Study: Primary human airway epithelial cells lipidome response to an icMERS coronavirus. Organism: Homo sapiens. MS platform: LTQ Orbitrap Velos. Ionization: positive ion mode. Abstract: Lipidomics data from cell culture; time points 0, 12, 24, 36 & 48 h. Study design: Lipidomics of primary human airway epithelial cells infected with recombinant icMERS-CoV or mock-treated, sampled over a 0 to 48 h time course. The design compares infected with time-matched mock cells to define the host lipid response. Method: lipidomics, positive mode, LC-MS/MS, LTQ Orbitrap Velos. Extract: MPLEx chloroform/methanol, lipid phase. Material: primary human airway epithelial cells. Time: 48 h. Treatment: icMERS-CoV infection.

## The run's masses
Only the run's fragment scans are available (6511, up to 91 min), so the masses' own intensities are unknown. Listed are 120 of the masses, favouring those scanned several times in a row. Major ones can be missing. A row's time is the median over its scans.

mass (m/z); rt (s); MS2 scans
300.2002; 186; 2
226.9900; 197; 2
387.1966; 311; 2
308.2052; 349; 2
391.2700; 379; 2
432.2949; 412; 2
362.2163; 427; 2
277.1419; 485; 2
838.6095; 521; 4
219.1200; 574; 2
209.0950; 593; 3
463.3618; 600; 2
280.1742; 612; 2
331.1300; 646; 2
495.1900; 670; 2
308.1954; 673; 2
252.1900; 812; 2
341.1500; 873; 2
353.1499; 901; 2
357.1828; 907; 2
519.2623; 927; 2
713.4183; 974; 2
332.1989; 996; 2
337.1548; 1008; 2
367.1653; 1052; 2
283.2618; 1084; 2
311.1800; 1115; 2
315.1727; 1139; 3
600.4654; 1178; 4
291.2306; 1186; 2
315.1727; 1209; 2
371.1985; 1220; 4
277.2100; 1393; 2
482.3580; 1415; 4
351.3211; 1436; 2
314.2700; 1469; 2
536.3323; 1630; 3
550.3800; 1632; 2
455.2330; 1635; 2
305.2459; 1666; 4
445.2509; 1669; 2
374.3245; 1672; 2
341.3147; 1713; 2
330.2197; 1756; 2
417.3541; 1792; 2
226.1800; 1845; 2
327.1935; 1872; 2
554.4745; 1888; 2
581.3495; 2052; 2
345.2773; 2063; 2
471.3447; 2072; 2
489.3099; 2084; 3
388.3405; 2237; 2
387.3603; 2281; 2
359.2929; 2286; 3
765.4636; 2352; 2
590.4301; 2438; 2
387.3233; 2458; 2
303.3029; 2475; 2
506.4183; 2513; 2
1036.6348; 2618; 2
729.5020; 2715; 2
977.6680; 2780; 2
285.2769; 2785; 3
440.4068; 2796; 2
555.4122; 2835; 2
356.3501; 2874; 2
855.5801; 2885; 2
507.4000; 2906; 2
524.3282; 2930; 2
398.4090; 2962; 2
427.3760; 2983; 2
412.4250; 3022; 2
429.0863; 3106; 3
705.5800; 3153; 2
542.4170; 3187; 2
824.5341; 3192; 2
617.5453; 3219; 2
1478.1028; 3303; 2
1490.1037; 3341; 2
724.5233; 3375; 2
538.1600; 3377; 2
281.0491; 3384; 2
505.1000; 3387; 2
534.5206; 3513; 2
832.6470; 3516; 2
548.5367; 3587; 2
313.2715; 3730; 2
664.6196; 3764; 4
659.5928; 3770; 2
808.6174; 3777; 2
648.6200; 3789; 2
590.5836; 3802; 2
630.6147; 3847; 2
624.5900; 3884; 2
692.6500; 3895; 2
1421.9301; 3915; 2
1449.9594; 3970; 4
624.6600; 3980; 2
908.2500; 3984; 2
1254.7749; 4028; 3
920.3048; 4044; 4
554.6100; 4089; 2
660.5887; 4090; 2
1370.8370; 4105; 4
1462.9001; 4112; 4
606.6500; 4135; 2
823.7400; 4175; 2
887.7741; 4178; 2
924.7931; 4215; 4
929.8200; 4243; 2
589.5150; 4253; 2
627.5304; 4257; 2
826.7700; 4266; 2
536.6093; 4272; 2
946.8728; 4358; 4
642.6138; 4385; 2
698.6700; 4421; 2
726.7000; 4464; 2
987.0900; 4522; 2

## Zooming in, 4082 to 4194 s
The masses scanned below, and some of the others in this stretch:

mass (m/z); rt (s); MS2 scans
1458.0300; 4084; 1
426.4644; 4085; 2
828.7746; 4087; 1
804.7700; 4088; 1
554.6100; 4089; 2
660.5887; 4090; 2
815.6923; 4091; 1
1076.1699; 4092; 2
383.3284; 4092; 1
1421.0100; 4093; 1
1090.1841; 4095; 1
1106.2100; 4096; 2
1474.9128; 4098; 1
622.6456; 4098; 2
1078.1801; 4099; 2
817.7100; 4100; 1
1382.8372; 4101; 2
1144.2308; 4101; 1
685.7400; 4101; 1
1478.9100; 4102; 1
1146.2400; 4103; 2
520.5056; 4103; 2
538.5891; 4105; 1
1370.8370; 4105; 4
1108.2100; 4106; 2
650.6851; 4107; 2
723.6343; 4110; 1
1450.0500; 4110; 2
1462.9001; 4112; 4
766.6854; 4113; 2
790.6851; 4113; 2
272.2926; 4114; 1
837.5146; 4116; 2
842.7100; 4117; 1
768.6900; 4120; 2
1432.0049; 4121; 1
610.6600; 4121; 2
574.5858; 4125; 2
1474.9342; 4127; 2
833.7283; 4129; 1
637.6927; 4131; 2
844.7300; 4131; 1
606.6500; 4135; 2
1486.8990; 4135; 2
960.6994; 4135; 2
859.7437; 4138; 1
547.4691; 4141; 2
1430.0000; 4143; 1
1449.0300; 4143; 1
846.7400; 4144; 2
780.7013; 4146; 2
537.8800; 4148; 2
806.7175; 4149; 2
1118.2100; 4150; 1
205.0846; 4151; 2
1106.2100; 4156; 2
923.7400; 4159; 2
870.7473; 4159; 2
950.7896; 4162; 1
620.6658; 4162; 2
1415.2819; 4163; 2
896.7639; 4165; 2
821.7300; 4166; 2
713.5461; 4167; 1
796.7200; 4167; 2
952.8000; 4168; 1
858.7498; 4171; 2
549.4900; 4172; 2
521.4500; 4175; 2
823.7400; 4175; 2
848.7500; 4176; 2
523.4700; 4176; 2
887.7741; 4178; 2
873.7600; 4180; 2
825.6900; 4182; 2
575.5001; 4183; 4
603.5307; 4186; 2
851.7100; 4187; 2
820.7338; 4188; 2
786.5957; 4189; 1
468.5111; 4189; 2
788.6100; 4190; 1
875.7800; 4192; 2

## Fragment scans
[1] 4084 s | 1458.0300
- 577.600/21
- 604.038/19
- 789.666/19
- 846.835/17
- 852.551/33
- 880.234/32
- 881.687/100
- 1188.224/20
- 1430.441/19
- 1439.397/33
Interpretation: Best ion formula, uncertain: C81H151O17P2+. This ion alone may not settle the call. Some main peaks are unassigned, so the spectrum may be mixed.

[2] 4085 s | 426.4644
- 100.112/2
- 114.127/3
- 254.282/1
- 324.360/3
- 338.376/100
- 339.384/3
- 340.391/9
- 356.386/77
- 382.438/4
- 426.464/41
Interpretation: Ion formula C28H60NO+; adduct and structure open. Estimated probability 0.98. Class: Organonitrogen compounds.
Peaks: 338.376 = C23H48N+ (C5H12O lost); 340.391 = C23H50N+ (C5H10O lost); 356.386 = C23H50NO+ (C5H10 lost); 426.464 = C28H60NO+ precursor

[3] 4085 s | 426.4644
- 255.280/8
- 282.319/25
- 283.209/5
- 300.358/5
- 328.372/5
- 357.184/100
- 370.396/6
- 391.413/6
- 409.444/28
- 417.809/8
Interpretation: Ion formula C28H60NO+; adduct and structure open. A better scan would help confirm this. Some main peaks are unassigned, so the spectrum may be mixed.

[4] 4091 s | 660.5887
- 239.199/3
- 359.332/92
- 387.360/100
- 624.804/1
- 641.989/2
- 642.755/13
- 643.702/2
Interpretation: Best ion formula, uncertain: C42H78NO4+.

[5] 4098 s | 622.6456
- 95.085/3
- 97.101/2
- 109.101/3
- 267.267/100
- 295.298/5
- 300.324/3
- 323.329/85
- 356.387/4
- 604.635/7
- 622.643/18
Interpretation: Best ion formula, uncertain: C41H84NO2+. Estimated probability 0.86.
Peaks: 267.267 = C18H35O+; 295.298 = C20H39O+; 323.329 = C22H43O+; 356.387 = C23H50NO+; 604.635 = C41H82NO+ (H2O lost); 622.643 = C41H84NO2+ precursor

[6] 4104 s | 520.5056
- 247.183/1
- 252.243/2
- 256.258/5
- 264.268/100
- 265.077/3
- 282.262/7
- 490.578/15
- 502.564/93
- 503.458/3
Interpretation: Cer 18:1;O2/16:0, C34H67NO3, [M+H-H2O]+; ceramide by its class-specific fragments. Double-bond positions are not determined.
Peaks: 264.268 = C18H34N+

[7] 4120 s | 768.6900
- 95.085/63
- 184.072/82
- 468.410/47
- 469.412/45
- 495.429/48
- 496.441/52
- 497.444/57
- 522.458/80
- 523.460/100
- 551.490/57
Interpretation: Low-mass fragments fit 95.085 C7H11+.

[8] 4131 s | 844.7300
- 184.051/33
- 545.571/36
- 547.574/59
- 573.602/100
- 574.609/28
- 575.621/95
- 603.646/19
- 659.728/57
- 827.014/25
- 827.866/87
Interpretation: Best ion formula, uncertain: C53H98NO6+. A better scan would help confirm this.

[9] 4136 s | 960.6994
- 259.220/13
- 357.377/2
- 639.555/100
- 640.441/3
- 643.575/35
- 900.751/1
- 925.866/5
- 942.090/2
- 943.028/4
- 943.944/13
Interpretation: Best ion formula, uncertain: C63H94NO6+. A better scan would help confirm this. Estimated probability 0.71.
Peaks: 643.575 = C46H75O+

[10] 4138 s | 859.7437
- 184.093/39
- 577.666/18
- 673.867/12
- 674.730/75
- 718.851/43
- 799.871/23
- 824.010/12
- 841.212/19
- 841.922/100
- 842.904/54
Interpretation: Best ion formula, uncertain: C53H99N2O6+. This ion alone may not settle the call.

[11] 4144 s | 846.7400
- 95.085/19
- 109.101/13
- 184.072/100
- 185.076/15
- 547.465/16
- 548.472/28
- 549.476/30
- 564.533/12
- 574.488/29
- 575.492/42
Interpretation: Low-mass fragments fit 109.101 C8H13+, 95.085 C7H11+.

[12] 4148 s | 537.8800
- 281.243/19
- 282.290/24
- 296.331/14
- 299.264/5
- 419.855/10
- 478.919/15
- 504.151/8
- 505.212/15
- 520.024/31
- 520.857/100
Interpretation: Likely inorganic or metal-containing ion. A better scan would help confirm this. Estimated probability 0.78.

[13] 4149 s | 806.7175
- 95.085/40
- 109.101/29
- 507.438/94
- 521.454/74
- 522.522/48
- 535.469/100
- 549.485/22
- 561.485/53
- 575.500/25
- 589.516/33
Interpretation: Ion formula C50H96NO6+; adduct and structure open. Estimated probability 1.00.
Peaks: 95.085 = C7H11+; 109.101 = C8H13+; 507.438 = C32H59O4+; 521.454 = C33H61O4+; 522.522 = C34H68NO2+; 535.469 = C34H63O4+; 549.485 = C35H65O4+; 561.485 = C36H65O4+; 575.500 = C37H67O4+; 589.516 = C38H69O4+

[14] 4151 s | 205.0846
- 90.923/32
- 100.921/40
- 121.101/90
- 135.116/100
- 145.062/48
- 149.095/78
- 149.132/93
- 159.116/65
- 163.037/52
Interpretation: Best ion formula, uncertain: C12H13O3+.

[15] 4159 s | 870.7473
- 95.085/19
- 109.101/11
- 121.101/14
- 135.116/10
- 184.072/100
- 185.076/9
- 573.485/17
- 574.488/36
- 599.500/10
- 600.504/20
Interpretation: Low-mass fragments fit 135.116 C10H15+, 121.101 C9H13+, 109.101 C8H13+, 95.085 C7H11+.

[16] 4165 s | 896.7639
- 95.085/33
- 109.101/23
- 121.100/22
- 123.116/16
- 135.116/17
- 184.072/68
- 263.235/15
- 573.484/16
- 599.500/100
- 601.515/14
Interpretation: [M+NH4]+ of TG 54:6, C57H98O6 (rule-based lipid annotation).
Peaks: 95.085 = C7H11+; 109.101 = C8H13+; 121.100 = C9H13+; 123.116 = C9H15+; 135.116 = C10H15+; 263.235 = C18H31O+; 573.484 = C37H65O4+; 599.500 = C39H67O4+; 601.515 = C39H69O4+

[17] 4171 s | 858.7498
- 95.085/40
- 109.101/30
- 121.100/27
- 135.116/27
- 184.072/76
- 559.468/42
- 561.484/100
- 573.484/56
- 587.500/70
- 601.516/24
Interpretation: Level 3: TG 51:4 | C54H96O6 | [M+NH4]+.
Peaks: 95.085 = C7H11+; 109.101 = C8H13+; 121.100 = C9H13+; 135.116 = C10H15+; 559.468 = C36H63O4+; 561.484 = C36H65O4+; 573.484 = C37H65O4+; 587.500 = C38H67O4+; 601.516 = C39H69O4+

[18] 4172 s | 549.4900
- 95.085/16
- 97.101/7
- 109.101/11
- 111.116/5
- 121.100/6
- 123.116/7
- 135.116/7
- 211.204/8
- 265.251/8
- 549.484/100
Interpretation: Low-mass fragments fit 135.116 C10H15+, 123.116 C9H15+, 121.100 C9H13+, 111.116 C8H15+, 109.101 C8H13+, 97.101 C7H13+, 95.085 C7H11+.

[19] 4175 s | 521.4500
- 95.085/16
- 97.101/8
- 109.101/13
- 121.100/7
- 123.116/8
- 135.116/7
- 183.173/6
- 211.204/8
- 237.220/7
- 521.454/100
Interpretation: Likely formula C33H62O5 ([M+H-H2O]+, ion C33H61O4+). Estimated probability 0.95.
Peaks: 95.085 = C7H11+; 97.101 = C7H13+; 109.101 = C8H13+; 121.100 = C9H13+; 123.116 = C9H15+; 135.116 = C10H15+; 183.173 = C12H23O+; 211.204 = C14H27O+; 237.220 = C16H29O+; 521.454 = C33H61O4+ precursor

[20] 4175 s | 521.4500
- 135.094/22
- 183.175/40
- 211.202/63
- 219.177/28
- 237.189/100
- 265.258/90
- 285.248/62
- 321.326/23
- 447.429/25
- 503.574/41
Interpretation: Ion formula C33H61O4+; adduct and structure open. A better scan would help confirm this.

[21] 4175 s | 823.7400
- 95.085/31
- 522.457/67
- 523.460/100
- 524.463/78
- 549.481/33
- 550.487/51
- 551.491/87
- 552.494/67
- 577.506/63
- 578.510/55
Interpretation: Low-mass fragments fit 95.085 C7H11+.

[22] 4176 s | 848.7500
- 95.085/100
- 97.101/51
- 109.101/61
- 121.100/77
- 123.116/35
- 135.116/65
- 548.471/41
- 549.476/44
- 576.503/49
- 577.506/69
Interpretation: Low-mass fragments fit 135.116 C10H15+, 123.116 C9H15+, 121.100 C9H13+, 109.101 C8H13+, 97.101 C7H13+, 95.085 C7H11+.

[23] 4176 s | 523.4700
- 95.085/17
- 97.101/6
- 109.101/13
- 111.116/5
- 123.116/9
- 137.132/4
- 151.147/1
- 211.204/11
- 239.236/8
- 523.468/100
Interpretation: Ion formula C33H63O4+; adduct and structure open. Estimated probability 0.96.
Peaks: 95.085 = C7H11+; 97.101 = C7H13+; 109.101 = C8H13+; 111.116 = C8H15+; 123.116 = C9H15+; 137.132 = C10H17+; 151.147 = C11H19+; 211.204 = C14H27O+; 239.236 = C16H31O+; 523.468 = C33H63O4+ precursor

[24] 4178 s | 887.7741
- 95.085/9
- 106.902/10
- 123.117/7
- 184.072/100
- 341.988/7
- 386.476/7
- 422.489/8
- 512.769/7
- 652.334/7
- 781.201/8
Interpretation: Low-mass fragments fit 123.117 C9H15+, 95.085 C7H11+.

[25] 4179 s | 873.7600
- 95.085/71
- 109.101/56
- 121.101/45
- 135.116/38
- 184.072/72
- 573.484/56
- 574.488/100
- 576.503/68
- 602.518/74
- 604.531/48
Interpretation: Low-mass fragments fit 135.116 C10H15+, 121.101 C9H13+, 109.101 C8H13+, 95.085 C7H11+.

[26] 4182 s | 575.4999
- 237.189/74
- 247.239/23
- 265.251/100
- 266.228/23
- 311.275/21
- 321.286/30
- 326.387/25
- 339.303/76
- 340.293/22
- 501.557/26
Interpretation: Best ion formula, uncertain: C37H67O4+.

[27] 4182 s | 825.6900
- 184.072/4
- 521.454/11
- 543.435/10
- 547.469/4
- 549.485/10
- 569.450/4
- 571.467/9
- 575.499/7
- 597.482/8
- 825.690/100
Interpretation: Not annotated.

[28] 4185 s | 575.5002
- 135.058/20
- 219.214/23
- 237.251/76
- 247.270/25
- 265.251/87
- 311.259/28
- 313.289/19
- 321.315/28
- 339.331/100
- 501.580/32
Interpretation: Best ion formula, uncertain: C37H67O4+.

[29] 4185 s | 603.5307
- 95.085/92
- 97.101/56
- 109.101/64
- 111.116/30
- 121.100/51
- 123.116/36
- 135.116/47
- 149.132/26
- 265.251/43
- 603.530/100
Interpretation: Ion formula C39H71O4+; adduct and structure open. Estimated probability 1.00. Class: Glycerolipids.
Peaks: 95.085 = C7H11+; 97.101 = C7H13+; 109.101 = C8H13+; 111.116 = C8H15+; 121.100 = C9H13+; 123.116 = C9H15+; 135.116 = C10H15+; 149.132 = C11H17+; 265.251 = C18H33O+; 603.530 = C39H71O4+ precursor

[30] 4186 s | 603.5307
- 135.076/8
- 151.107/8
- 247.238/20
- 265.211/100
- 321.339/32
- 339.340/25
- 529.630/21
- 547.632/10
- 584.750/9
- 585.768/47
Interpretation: Ion formula C39H71O4+; adduct and structure open. A better scan would help confirm this.

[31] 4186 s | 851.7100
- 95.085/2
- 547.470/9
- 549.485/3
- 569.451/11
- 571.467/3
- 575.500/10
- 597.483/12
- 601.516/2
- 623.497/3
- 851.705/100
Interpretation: Likely formula C53H96O6 ([M+Na]+, ion C53H96NaO6+). Estimated probability 0.97. Class: Glycerolipids.
Peaks: 95.085 = C7H11+; 623.497 = C39H68NaO4+; 851.705 = C53H96NaO6+ precursor

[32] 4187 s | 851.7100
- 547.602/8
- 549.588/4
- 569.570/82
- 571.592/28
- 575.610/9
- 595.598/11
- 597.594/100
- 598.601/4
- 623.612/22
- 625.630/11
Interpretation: Likely formula C53H96O6 ([M+Na]+, ion C53H96NaO6+). A better scan would help confirm this. Estimated probability 0.90.
Peaks: 575.610 = C40H79O+; 595.598 = C39H79O3+; 623.612 = C44H79O+

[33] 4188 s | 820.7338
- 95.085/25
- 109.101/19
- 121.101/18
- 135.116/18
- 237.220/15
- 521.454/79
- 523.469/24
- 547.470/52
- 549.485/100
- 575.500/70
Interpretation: Lipid: TG 48:2 (C51H94O6, [M+NH4]+). Sum composition; the individual chains are not resolved.
Peaks: 95.085 = C7H11+; 109.101 = C8H13+; 121.101 = C9H13+; 135.116 = C10H15+; 237.220 = C16H29O+; 521.454 = C33H61O4+; 523.469 = C33H63O4+; 547.470 = C35H63O4+; 549.485 = C35H65O4+; 575.500 = C37H67O4+

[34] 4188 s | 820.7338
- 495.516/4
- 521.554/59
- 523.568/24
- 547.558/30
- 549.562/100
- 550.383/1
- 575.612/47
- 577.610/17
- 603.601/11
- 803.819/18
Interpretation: Ion formula C51H98NO6+; adduct and structure open. A better scan would help confirm this.

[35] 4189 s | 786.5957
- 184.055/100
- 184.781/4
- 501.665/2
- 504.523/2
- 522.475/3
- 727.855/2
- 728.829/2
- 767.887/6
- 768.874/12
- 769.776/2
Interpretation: Best ion formula, uncertain: C44H85NO8P+. Some main peaks are unassigned, so the spectrum may be mixed.

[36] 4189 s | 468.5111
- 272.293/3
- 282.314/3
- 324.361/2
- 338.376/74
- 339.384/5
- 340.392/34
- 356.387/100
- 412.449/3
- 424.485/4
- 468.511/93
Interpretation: Likely formula C31H66NO ([M]+, ion C31H66NO+). Estimated probability 0.85.
Peaks: 338.376 = C23H48N+; 340.392 = C23H50N+; 356.387 = C23H50NO+; 424.485 = C29H62N+ (C2H4O lost); 468.511 = C31H66NO+ precursor

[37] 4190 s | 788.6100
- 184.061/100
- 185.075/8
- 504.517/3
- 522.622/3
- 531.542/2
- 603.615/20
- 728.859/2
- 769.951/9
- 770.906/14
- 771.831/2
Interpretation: Best ion formula, uncertain: C44H87NO8P+.

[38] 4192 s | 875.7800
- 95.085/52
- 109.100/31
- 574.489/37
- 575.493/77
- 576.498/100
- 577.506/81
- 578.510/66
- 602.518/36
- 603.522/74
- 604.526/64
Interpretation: Best ion formula, uncertain: C54H103N2O6+. This ion alone may not settle the call. Estimated probability 0.68.
Peaks: 95.085 = C7H11+; 109.100 = C8H13+; 576.498 = C36H66NO4+; 577.506 = C36H67NO4+•; 578.510 = C36H68NO4+; 603.522 = C38H69NO4+•; 604.526 = C38H70NO4+

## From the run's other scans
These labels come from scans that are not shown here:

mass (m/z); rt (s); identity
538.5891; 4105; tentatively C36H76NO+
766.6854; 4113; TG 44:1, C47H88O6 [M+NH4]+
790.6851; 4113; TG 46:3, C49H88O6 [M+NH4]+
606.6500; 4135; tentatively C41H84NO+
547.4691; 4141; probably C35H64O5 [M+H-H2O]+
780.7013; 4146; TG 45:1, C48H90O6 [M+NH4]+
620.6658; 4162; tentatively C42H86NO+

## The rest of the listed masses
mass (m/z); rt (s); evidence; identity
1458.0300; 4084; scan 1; tentatively C81H151O17P2+ (the spectrum may be mixed)
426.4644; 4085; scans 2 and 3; C28H60NO+
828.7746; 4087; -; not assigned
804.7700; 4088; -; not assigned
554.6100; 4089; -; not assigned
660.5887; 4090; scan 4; tentatively C42H78NO4+
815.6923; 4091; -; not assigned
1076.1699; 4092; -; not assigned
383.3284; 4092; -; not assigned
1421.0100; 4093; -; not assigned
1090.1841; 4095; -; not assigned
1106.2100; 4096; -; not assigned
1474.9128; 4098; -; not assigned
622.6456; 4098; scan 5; tentatively C41H84NO2+
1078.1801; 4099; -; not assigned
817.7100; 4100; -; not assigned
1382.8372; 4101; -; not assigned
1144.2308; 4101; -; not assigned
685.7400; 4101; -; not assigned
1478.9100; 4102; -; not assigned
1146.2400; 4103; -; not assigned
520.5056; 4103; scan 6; Cer 18:1;O2/16:0, C34H67NO3 [M+H-H2O]+
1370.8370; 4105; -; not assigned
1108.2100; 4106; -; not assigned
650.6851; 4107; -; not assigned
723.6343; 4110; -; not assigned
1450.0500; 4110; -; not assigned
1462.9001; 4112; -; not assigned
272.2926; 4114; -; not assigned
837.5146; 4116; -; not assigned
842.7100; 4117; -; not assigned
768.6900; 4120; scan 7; not assigned
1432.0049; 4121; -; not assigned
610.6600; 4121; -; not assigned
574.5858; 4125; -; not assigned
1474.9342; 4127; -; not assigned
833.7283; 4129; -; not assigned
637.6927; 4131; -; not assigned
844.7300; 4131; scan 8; tentatively C53H98NO6+
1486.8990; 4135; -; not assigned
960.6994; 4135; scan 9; tentatively C63H94NO6+
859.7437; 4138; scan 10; tentatively C53H99N2O6+
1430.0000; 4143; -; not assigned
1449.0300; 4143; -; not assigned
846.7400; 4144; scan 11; not assigned
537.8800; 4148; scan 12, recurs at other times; probably an inorganic or metal-containing ion (perhaps background, or a peak's tail)
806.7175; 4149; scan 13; C50H96NO6+
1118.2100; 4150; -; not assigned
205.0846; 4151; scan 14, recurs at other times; tentatively C12H13O3+ (perhaps background, or a peak's tail)
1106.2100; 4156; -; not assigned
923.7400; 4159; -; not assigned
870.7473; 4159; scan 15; not assigned
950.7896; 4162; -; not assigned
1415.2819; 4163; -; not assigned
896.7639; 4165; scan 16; TG 54:6, C57H98O6 [M+NH4]+
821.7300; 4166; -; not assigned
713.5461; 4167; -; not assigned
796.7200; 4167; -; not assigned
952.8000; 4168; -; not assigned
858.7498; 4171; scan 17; TG 51:4, C54H96O6 [M+NH4]+
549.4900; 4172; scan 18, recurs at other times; not assigned (perhaps background, or a peak's tail)
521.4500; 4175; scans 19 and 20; probably C33H62O5 [M+H-H2O]+
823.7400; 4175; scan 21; not assigned
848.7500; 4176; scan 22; not assigned
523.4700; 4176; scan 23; C33H63O4+
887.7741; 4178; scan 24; not assigned
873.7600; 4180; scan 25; not assigned
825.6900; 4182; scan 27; not assigned
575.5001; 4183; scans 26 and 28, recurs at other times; tentatively C37H67O4+ (perhaps background, or a peak's tail)
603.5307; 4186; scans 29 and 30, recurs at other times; C39H71O4+ (perhaps background, or a peak's tail)
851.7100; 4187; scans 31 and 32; probably C53H96O6 [M+Na]+
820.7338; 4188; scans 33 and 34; TG 48:2, C51H94O6 [M+NH4]+
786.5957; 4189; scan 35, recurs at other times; tentatively C44H85NO8P+ (the spectrum may be mixed) (perhaps background, or a peak's tail)
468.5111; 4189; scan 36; probably C31H66NO [M]+
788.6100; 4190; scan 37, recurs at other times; tentatively C44H87NO8P+ (perhaps background, or a peak's tail)
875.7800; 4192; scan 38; tentatively C54H103N2O6+